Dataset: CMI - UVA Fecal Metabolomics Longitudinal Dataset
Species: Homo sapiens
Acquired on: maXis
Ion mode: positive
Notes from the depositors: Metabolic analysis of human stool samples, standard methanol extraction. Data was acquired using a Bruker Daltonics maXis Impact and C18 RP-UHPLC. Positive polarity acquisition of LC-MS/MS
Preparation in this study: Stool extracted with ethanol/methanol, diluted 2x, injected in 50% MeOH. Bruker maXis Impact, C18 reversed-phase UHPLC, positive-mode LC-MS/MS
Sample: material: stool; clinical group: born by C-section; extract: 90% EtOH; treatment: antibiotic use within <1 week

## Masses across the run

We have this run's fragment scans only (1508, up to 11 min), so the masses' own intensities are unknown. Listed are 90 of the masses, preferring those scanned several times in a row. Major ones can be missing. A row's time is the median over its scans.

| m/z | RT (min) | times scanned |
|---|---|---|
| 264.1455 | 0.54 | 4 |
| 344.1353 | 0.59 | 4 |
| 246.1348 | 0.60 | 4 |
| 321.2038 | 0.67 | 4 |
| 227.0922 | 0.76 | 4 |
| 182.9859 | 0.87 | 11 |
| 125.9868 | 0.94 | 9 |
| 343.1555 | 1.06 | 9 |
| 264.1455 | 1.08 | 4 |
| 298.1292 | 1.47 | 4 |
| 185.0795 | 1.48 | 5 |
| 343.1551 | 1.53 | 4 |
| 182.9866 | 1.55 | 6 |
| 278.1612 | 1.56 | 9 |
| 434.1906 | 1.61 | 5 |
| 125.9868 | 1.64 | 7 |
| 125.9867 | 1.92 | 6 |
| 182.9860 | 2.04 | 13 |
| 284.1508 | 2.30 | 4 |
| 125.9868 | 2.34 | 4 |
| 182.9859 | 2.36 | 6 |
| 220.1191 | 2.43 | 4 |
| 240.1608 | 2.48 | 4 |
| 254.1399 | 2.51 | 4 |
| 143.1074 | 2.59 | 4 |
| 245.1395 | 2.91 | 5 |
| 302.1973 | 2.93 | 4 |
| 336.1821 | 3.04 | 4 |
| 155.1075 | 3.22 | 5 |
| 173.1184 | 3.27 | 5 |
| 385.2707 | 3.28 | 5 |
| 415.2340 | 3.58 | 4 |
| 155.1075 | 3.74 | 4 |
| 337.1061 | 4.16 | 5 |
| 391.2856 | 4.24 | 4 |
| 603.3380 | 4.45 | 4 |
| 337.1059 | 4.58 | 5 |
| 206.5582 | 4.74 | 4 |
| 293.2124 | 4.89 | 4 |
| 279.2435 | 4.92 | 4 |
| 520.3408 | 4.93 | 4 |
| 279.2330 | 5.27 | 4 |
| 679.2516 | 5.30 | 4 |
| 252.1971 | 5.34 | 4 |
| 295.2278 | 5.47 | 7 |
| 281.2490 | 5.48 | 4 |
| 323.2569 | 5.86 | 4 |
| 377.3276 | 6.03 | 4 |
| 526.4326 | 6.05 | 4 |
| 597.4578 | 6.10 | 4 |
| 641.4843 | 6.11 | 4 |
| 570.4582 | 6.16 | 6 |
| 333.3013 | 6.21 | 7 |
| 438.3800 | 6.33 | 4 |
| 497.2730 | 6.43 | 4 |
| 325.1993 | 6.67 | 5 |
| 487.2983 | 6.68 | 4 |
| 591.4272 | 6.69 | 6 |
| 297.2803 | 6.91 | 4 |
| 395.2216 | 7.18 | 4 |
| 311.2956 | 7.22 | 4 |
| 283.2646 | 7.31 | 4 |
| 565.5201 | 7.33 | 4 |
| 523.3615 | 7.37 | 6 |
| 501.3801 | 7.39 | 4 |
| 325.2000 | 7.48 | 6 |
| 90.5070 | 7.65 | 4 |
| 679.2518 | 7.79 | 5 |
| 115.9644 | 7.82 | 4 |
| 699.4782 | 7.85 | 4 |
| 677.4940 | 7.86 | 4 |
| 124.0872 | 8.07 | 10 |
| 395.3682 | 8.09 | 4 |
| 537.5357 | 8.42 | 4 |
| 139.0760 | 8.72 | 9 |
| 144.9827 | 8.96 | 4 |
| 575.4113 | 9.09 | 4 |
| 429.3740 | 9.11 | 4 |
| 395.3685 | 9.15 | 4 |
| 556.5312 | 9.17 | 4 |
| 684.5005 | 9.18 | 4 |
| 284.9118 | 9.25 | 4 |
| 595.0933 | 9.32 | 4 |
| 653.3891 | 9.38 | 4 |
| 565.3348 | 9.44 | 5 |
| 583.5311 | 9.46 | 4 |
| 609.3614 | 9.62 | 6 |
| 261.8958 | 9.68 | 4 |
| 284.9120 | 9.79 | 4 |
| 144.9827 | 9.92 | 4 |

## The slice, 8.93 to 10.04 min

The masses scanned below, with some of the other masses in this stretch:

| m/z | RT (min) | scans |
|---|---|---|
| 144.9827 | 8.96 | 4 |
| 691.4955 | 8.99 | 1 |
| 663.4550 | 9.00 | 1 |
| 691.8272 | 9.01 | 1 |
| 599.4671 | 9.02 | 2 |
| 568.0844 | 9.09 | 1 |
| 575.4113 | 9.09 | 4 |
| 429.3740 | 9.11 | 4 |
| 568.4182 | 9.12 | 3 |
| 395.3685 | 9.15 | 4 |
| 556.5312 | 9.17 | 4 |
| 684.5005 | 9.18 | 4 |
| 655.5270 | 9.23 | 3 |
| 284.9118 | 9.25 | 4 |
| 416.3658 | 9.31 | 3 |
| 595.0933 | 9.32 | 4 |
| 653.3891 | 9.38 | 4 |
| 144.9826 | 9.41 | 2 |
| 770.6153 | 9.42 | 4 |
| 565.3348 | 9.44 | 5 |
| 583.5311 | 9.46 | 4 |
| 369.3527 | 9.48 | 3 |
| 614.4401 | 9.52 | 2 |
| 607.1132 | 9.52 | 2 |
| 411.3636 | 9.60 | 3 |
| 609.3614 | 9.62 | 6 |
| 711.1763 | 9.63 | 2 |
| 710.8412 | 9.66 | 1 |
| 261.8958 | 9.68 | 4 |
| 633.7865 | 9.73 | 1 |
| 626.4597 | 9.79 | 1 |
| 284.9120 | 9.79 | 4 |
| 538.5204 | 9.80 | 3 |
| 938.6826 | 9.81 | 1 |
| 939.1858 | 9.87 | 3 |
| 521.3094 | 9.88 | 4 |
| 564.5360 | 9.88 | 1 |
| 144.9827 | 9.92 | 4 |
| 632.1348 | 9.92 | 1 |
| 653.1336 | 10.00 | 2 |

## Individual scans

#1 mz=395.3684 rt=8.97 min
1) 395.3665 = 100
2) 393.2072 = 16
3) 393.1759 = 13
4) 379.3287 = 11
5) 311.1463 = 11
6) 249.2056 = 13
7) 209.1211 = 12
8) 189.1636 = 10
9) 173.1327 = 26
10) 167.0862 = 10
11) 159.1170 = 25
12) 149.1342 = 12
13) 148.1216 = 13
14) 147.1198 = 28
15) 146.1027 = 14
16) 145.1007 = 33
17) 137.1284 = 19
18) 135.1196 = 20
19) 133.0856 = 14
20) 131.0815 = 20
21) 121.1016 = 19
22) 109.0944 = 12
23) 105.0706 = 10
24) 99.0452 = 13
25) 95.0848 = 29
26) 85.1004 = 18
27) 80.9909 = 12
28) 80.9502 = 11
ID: Tentative composition C29H47+. This scan alone may not settle the call.

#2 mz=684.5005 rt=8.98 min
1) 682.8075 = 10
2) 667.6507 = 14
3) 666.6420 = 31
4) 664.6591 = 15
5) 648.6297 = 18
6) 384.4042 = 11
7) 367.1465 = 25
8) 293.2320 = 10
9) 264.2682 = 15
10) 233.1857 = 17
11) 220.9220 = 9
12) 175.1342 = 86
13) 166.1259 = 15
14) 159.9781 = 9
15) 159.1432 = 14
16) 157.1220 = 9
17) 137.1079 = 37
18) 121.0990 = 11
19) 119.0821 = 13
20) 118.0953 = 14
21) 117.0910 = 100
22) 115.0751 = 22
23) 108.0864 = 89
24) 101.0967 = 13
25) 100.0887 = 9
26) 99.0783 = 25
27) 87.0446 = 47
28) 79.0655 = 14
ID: Low-mass fragments fit 137.1079 C8H13N2+, 87.0446 C4H7O2+.

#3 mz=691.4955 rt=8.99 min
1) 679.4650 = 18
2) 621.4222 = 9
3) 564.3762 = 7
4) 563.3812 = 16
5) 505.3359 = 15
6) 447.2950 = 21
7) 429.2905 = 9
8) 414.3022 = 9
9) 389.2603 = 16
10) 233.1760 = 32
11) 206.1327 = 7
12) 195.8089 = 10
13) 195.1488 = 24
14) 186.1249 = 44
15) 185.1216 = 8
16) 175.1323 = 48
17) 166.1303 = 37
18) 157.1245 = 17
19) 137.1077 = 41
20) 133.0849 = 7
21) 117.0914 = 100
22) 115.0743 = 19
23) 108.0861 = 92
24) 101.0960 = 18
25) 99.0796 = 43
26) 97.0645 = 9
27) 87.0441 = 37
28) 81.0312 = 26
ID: Low-mass fragments fit 137.1077 C8H13N2+, 87.0441 C4H7O2+.

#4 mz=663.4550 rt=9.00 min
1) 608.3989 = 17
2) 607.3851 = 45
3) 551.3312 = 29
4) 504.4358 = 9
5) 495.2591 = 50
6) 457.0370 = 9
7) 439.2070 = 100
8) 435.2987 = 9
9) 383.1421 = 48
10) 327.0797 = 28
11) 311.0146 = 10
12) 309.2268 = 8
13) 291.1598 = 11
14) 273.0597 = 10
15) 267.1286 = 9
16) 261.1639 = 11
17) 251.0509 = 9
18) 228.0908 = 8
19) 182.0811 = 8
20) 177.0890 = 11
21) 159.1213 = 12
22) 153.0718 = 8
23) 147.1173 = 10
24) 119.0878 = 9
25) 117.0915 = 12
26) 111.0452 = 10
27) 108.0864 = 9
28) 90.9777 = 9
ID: Ion C42H64O4P+, likely [M+H]+ of C42H63O4P; structure open.
Fragment ions: m/z 147.1173 C11H15+; m/z 383.1421 C22H24O4P+; m/z 439.2070 C26H32O4P+; m/z 551.3312 C34H48O4P+ loss of C8H16; m/z 608.3989 C38H57O4P+•
Chance of each structure for C42H63O4P [M+H]+: Tris(2,4-di-tert-butylphenyl)phosphate, CC(C)(C)c1ccc(OP(=O)(Oc2ccc(C(C)(C)C)cc2C(C)(C)C)Oc2ccc(C(C)(C)C)cc2C(C)(C)C)c(C(C)(C)C)c1, p=0.22; tris(2,6-ditert-butylphenyl) phosphate, CC(C)(C)c1cccc(C(C)(C)C)c1OP(=O)(Oc1c(C(C)(C)C)cccc1C(C)(C)C)Oc1c(C(C)(C)C)cccc1C(C)(C)C, p=0.05; other, p=0.73

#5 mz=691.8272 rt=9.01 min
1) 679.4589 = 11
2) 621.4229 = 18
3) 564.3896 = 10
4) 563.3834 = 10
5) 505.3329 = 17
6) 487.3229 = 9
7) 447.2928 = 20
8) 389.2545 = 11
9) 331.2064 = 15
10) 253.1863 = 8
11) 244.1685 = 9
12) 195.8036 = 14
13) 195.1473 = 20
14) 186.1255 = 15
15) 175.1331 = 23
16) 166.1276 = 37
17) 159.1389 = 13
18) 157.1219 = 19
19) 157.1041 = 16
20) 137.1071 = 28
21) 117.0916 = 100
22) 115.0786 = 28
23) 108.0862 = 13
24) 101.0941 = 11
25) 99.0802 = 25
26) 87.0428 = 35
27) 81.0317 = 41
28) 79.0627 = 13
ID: Low-mass fragments fit 159.1389 C9H19O2+.

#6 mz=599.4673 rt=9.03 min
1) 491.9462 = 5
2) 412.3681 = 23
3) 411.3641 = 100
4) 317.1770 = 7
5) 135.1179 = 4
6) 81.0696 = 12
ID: Tentative composition C38H63O5+. This scan alone may not settle the call.
Fragment ions: m/z 81.0696 C6H9+; m/z 317.1770 C19H25O4+; m/z 411.3641 C29H47O+ loss of C9H16O4
Chance of each structure for C38H62O5 [M+H]+: CCC(CCC(C)C1CCC2C3C(=O)C=C4CC(OC(=O)CCCCCCCC(=O)O)CCC4(C)C3CCC12C)C(C)C (in silico), p=0.10; other, p=0.90

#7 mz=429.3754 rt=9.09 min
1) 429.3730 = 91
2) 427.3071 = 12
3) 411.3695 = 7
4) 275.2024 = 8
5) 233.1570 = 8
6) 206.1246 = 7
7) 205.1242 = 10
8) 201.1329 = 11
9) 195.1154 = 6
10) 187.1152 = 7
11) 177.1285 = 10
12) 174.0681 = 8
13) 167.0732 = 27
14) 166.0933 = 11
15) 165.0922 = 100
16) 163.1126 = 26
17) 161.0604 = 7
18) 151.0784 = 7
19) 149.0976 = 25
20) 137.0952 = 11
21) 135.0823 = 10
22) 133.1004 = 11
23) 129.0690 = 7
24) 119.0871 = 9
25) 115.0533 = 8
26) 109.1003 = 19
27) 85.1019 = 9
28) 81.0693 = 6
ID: Composition C29H49O2+; not identified further. This scan alone may not settle the call.
Fragment ions: m/z 81.0693 C6H9+; m/z 85.1019 C6H13+; m/z 119.0871 C9H11+; m/z 149.0976 C10H13O+; m/z 161.0604 C10H9O2+; m/z 163.1126 C11H15O+; m/z 165.0922 C10H13O2+; m/z 177.1285 C12H17O+; m/z 205.1242 C13H17O2+; m/z 275.2024 C18H27O2+ loss of C11H22; m/z 429.3730 C29H49O2+ (precursor)

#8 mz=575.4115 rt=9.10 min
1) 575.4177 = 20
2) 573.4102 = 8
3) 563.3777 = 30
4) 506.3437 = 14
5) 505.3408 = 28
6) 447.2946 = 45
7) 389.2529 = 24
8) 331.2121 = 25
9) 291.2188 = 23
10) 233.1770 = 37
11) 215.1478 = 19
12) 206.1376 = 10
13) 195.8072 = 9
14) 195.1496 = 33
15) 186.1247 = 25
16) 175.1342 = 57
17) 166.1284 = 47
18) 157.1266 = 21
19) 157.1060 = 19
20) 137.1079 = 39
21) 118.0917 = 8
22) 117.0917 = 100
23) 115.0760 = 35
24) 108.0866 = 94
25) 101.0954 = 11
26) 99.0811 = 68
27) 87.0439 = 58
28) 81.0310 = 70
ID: Low-mass fragments fit 137.1079 C8H13N2+, 87.0439 C4H7O2+.

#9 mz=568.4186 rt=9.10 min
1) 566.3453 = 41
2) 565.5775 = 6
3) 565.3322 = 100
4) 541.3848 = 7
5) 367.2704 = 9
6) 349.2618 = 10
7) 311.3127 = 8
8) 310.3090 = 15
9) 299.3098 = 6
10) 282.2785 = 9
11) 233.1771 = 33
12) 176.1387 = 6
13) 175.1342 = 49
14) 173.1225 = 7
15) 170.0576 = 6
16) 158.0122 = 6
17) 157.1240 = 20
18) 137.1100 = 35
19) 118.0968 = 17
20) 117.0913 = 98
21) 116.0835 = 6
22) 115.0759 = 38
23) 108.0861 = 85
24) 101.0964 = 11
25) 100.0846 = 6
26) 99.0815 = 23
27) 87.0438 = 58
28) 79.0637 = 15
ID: Low-mass fragments fit 99.0815 C6H11O+, 87.0438 C4H7O2+.

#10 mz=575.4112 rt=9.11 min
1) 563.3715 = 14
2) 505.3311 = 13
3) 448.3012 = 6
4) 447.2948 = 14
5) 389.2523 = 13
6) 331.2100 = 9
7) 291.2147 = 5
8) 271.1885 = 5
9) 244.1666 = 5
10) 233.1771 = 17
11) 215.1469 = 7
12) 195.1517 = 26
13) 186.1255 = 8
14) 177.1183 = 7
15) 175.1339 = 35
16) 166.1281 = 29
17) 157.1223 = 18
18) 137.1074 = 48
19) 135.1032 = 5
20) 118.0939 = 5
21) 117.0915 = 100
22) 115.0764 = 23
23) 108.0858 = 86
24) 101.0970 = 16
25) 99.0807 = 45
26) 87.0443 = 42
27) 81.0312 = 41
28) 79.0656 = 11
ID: Low-mass fragments fit 137.1074 C8H13N2+, 115.0764 C6H11O2+, 101.0970 C6H13O+, 87.0443 C4H7O2+.

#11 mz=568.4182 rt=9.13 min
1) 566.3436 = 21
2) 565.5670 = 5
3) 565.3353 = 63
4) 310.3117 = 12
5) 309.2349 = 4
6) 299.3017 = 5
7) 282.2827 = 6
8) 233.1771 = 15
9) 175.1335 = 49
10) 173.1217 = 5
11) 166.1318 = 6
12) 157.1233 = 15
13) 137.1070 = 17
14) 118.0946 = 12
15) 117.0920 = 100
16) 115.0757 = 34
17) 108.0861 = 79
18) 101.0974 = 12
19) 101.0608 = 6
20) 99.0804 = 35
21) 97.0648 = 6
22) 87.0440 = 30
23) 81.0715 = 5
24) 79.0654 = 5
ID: Low-mass fragments fit 157.1233 C9H17O2+, 117.0920 C6H13O2+, 101.0974 C6H13O+, 101.0608 C5H9O2+, 87.0440 C4H7O2+.

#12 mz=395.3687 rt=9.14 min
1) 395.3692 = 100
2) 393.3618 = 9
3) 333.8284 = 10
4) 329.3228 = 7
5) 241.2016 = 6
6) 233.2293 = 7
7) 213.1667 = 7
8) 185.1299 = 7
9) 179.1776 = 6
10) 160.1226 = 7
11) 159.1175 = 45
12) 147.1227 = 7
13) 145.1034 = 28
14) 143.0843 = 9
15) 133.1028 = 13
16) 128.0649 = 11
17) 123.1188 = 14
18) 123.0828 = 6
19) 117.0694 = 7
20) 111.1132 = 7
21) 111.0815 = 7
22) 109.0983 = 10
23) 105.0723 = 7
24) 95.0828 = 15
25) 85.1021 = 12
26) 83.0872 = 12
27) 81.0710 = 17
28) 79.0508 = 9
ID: Tentative composition C29H47+. This scan alone may not settle the call.

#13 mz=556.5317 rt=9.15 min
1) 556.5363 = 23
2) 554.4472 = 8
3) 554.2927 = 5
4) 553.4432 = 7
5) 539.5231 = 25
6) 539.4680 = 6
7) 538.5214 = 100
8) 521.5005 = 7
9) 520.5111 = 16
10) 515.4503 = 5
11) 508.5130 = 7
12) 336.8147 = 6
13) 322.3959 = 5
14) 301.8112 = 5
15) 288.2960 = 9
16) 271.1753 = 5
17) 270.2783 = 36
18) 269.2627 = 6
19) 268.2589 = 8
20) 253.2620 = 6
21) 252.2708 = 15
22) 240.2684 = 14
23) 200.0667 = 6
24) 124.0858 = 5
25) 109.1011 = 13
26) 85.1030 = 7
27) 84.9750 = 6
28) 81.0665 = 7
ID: Probably Cer 34:0;O3, C34H69NO4, as [M+H]+.
Fragment ions: m/z 109.1011 C8H13+; m/z 240.2684 C16H34N+; m/z 252.2708 C17H34N+; m/z 508.5130 C33H66NO2+ loss of CH4O2; m/z 520.5111 C34H66NO2+ loss of 2 H2O; m/z 538.5214 C34H68NO3+ loss of H2O; m/z 556.5363 C34H70NO4+ (precursor)

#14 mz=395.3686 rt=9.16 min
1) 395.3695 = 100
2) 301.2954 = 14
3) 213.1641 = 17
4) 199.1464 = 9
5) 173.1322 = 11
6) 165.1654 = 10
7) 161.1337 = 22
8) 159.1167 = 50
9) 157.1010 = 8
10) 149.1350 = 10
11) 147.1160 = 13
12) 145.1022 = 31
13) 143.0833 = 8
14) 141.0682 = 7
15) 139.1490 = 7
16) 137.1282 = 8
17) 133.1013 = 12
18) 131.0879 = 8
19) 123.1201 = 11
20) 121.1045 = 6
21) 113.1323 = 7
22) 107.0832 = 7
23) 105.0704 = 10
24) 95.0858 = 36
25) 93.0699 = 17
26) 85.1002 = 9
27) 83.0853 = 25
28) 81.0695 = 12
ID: Tentative composition C29H47+.
Fragment ions: m/z 81.0695 C6H9+; m/z 83.0853 C6H11+; m/z 93.0699 C7H9+; m/z 95.0858 C7H11+; m/z 105.0704 C8H9+; m/z 113.1323 C8H17+; m/z 133.1013 C10H13+; m/z 139.1490 C10H19+; m/z 145.1022 C11H13+; m/z 157.1010 C12H13+; m/z 159.1167 C12H15+; m/z 161.1337 C12H17+; m/z 165.1654 C12H21+; m/z 173.1322 C13H17+; m/z 213.1641 C16H21+ loss of C13H26; m/z 395.3695 C29H47+ (precursor)
Chance of each structure: Ikshusterol, CCC(CCC(C)C1CCC2C3C(O)C=C4CC(O)CCC4(C)C3CCC12C)C(C)C as [M+H-2H2O]+, p=0.09; CC=C(CCC(C)C1CCC2C3CC=C4C=CCCC4(C)C3CCC12C)C(C)C as [M+H]+, p=0.08; other, p=0.83

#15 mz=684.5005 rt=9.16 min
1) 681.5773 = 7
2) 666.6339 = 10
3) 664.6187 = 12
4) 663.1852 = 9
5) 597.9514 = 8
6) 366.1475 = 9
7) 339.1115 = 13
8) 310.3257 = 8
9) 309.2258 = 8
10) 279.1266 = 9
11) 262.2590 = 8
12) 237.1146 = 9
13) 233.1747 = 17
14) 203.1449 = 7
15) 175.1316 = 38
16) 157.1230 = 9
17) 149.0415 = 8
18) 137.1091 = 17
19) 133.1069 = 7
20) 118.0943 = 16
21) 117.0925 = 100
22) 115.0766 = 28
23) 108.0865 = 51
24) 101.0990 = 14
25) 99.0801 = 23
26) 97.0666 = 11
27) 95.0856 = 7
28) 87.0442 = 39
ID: Low-mass fragments fit 117.0925 C6H13O2+, 115.0766 C6H11O2+, 95.0856 C7H11+, 87.0442 C4H7O2+.

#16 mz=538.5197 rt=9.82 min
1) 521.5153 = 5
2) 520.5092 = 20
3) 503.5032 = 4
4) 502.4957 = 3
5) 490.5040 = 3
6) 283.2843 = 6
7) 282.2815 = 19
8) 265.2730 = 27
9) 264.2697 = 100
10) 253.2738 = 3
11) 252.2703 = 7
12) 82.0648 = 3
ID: [M+H]+ of Cer 18:1;O2/16:0, C34H67NO3 (rule-based lipid annotation).
Fragment ions: m/z 252.2703 C17H34N+; m/z 264.2697 C18H34N+; m/z 282.2815 C18H36NO+; m/z 520.5092 C34H66NO2+ loss of H2O

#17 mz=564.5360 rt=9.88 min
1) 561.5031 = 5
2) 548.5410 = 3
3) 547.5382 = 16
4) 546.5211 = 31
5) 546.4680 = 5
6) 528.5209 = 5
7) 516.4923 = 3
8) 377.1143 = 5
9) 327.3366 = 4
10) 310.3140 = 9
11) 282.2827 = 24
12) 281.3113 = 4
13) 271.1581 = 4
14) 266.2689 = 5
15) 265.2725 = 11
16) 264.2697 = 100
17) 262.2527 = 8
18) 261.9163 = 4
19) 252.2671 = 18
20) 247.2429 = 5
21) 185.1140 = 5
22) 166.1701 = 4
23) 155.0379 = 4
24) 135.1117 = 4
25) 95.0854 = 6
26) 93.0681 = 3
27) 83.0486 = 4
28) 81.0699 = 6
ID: Level 3: Cer 18:1;O2/18:1 | C36H69NO3 | [M+H]+.
Fragment ions: m/z 81.0699 C6H9+; m/z 83.0486 C5H7O+; m/z 95.0854 C7H11+; m/z 247.2429 C18H31+; m/z 262.2527 C18H32N+; m/z 264.2697 C18H34N+

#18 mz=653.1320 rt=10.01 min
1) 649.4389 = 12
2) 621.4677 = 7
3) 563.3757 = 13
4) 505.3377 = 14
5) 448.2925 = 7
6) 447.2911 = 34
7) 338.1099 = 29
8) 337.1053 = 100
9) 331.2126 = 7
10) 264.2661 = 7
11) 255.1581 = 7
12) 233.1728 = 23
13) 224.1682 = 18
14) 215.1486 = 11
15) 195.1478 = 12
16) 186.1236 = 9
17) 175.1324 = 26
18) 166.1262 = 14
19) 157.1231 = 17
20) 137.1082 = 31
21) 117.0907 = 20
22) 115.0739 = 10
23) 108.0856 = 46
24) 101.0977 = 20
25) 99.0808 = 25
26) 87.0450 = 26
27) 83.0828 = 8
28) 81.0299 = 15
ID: Low-mass fragments fit 137.1082 C8H13N2+, 87.0450 C4H7O2+.

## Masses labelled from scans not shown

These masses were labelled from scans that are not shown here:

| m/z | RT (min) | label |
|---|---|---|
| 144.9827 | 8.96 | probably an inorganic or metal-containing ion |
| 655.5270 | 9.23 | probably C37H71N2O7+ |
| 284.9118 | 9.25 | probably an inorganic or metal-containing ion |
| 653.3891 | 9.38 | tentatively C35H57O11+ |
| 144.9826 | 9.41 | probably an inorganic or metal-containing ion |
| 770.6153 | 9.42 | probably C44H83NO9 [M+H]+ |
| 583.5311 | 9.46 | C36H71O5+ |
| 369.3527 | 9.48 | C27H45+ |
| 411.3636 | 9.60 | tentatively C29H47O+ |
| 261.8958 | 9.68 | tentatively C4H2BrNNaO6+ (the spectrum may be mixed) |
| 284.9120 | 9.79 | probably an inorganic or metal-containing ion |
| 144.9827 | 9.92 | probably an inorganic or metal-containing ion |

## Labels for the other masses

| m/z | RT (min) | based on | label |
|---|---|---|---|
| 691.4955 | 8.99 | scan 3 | unassigned |
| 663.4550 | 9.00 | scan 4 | probably C42H63O4P [M+H]+ |
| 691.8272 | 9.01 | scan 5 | unassigned |
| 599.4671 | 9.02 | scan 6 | tentatively C38H63O5+ |
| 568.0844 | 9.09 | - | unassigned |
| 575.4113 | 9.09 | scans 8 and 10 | unassigned |
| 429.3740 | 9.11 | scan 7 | probably C29H49O2+ |
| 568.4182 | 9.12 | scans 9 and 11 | unassigned |
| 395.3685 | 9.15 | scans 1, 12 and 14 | tentatively C29H47+ |
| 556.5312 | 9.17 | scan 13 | likely Cer 34:0;O3, C34H69NO4 [M+H]+ |
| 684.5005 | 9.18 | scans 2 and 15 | unassigned |
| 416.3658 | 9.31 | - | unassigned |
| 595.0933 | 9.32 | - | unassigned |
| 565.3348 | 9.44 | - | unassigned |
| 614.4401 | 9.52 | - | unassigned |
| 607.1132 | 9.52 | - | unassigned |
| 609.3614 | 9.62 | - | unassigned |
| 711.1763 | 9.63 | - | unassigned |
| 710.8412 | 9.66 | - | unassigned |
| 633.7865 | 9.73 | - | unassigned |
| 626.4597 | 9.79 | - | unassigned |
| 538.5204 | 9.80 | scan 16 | Cer 18:1;O2/16:0, C34H67NO3 [M+H]+ |
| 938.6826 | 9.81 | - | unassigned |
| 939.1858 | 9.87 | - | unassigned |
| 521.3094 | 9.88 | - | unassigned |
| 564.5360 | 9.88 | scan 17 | Cer 18:1;O2/18:1, C36H69NO3 [M+H]+ |
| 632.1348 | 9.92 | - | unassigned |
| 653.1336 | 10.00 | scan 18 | unassigned |